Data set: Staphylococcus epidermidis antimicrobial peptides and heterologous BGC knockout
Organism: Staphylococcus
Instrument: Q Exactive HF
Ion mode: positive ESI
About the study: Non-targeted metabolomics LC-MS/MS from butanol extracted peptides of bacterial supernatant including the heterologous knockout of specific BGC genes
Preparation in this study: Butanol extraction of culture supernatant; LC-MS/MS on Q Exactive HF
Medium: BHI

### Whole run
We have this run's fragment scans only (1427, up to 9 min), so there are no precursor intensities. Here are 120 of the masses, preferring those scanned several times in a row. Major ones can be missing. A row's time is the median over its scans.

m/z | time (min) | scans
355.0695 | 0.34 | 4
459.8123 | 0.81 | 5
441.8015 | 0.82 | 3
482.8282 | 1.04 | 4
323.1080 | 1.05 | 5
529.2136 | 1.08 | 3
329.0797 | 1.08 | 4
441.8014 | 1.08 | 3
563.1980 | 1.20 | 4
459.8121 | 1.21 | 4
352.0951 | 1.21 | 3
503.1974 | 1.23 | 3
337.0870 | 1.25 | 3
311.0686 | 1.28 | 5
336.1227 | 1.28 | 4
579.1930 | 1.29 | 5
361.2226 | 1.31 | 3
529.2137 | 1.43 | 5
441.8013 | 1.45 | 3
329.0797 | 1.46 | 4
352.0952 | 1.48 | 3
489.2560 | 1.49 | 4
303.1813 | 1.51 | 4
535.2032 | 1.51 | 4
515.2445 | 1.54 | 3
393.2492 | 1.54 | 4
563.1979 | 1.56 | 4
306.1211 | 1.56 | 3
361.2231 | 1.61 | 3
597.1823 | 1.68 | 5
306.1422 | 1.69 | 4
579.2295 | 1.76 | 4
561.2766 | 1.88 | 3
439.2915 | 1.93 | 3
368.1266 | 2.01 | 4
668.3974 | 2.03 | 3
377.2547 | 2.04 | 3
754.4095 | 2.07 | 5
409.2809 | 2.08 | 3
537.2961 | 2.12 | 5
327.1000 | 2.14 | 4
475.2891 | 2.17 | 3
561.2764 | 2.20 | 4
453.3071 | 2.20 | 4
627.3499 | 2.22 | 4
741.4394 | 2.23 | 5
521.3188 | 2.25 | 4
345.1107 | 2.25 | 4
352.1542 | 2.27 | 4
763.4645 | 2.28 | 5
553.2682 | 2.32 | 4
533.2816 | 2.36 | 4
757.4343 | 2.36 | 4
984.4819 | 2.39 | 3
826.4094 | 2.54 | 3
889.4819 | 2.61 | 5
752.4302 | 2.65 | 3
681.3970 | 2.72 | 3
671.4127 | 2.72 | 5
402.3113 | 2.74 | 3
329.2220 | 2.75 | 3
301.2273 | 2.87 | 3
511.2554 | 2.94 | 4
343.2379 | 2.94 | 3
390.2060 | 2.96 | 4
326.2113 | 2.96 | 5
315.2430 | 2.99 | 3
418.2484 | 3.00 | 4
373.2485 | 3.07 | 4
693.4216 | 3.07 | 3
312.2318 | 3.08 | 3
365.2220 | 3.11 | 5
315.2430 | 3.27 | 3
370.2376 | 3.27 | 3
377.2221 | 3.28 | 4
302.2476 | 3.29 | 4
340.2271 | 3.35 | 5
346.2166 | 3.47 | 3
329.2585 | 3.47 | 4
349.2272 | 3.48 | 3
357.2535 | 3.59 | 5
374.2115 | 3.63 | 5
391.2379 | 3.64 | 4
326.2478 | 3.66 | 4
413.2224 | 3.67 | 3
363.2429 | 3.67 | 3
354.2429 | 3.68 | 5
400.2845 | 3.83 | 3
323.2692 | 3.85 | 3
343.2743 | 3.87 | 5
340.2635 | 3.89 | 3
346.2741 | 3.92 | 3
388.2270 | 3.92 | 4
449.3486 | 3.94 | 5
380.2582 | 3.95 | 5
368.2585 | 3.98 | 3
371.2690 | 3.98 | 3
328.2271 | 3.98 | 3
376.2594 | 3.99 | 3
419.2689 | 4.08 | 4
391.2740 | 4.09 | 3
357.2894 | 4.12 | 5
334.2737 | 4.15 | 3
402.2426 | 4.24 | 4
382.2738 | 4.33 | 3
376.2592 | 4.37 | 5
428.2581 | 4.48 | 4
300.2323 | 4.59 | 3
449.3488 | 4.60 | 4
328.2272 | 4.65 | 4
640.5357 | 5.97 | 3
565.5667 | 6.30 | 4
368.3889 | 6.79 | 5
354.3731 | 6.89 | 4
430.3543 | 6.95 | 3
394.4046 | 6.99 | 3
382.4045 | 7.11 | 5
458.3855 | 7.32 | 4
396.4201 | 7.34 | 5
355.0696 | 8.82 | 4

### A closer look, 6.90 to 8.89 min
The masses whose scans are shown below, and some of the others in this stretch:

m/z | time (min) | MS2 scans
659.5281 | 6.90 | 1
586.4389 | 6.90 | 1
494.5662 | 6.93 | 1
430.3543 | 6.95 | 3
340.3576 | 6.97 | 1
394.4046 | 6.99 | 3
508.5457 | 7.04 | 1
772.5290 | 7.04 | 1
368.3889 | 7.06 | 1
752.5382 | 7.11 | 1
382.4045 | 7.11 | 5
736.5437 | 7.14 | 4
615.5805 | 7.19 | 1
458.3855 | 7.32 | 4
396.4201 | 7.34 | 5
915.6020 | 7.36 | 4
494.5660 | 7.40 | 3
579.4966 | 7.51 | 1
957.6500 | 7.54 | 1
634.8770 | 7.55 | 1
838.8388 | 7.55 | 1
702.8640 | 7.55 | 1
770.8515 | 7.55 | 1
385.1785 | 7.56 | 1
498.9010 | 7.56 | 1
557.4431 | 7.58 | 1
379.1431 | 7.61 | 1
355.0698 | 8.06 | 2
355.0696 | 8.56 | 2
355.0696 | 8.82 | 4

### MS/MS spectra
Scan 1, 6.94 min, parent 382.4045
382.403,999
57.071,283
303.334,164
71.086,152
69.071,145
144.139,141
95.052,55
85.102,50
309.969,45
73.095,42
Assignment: Ion C25H52NO+, likely [M+H]+ of C25H51NO; structure open. Confidence 0.83.
Peaks:
  382.403 C25H52NO+ precursor
  144.139 C8H18NO+
  85.102 C6H13+
  71.086 C5H11+
  69.071 C5H9+
  57.071 C4H9+

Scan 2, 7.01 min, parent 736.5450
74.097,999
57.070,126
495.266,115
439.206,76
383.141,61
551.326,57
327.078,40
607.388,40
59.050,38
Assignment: Low-mass fragments fit 74.097 C4H12N+, 57.070 C4H9+. No confident formula. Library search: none.

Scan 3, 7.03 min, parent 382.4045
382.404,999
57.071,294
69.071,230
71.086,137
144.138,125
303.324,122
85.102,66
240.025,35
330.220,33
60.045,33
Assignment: Ion C25H52NO+, likely [M+H]+ of C25H51NO; structure open. Confidence 0.86.
Peaks:
  382.404 C25H52NO+ precursor
  144.138 C8H18NO+
  85.102 C6H13+
  71.086 C5H11+
  69.071 C5H9+
  60.045 C2H6NO+
  57.071 C4H9+

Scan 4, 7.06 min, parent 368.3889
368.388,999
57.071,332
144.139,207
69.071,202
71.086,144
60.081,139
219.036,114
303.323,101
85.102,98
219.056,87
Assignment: Ion C24H50NO+, likely [M+H]+ of C24H49NO; structure open. Confidence 0.75.
Peaks:
  368.388 C24H50NO+ precursor
  144.139 C8H18NO+
  85.102 C6H13+
  71.086 C5H11+
  69.071 C5H9+
  60.081 C3H10N+
  57.071 C4H9+

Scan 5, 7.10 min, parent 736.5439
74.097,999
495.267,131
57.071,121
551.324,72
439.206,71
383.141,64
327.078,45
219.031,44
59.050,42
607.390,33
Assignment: Low-mass fragments fit 74.097 C4H12N+, 57.071 C4H9+. No confident formula. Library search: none.

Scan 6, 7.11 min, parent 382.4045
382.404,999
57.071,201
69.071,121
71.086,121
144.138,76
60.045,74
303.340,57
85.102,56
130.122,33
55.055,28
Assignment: Ion C25H52NO+, likely [M+H]+ of C25H51NO; structure open. Confidence 0.87.
Peaks:
  382.404 C25H52NO+ precursor
  130.122 C7H16NO+
  85.102 C6H13+
  71.086 C5H11+
  69.071 C5H9+
  60.045 C2H6NO+
  57.071 C4H9+
  55.055 C4H7+

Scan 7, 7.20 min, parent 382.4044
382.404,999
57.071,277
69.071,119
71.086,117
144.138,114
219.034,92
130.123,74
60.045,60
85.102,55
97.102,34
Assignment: Ion C25H52NO+, likely [M+H]+ of C25H51NO; structure open. Confidence 0.86.
Peaks:
  382.404 C25H52NO+ precursor
  144.138 C8H18NO+
  130.123 C7H16NO+
  97.102 C7H13+
  85.102 C6H13+
  71.086 C5H11+
  69.071 C5H9+
  60.045 C2H6NO+
  57.071 C4H9+

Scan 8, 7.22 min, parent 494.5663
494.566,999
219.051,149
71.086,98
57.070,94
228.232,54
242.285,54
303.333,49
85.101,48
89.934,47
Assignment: Ion formula C34H72N+; adduct and structure open.

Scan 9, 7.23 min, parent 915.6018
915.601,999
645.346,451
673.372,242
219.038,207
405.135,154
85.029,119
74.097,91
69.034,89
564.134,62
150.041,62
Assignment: Low-mass fragments fit 85.029 C4H5O2+, 74.097 C4H12N+, 69.034 C4H5O+. No confident formula. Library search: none.

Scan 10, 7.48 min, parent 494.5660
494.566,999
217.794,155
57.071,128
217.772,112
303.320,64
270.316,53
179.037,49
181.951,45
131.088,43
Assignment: Tentative composition C34H72N+.

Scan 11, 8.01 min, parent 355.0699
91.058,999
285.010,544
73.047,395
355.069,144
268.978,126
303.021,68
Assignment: Reads as siloxane background ion. Confidence 0.95.

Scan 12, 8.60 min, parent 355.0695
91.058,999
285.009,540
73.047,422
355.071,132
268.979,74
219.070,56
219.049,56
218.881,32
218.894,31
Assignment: Reads as siloxane background ion. Confidence 0.95.

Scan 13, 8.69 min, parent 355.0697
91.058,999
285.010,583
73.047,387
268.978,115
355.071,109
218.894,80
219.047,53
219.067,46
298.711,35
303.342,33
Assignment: Reads as siloxane background ion. Confidence 0.95.

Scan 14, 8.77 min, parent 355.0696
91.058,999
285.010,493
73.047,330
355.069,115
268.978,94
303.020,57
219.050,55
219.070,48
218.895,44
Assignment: Reads as siloxane background ion. Confidence 0.95.

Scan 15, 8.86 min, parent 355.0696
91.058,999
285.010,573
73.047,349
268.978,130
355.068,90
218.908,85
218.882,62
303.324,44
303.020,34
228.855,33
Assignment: Reads as siloxane background ion. Confidence 0.95.

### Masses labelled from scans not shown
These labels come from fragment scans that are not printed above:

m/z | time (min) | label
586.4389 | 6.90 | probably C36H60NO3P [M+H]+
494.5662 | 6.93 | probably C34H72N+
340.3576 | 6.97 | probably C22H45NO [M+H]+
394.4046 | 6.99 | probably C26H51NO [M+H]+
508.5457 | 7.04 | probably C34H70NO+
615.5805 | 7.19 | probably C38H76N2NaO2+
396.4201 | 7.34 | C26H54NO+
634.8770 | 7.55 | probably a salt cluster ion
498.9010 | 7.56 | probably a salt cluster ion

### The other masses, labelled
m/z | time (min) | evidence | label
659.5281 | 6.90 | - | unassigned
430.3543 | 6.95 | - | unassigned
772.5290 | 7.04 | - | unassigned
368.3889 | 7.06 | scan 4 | probably C24H49NO [M+H]+
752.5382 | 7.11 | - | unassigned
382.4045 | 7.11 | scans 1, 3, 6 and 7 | probably C25H51NO [M+H]+
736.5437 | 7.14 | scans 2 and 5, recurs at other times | unassigned (perhaps background, or a peak's tail)
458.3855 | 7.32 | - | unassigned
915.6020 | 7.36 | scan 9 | unassigned
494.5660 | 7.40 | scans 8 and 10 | probably C34H72N+
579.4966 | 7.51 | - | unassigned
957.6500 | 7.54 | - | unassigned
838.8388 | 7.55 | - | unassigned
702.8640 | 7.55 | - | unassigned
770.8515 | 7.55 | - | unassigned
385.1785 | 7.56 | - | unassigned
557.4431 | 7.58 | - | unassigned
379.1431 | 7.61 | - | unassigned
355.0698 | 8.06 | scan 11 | probably a siloxane background ion
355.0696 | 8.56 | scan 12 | probably a siloxane background ion
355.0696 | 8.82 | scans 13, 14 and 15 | probably a siloxane background ion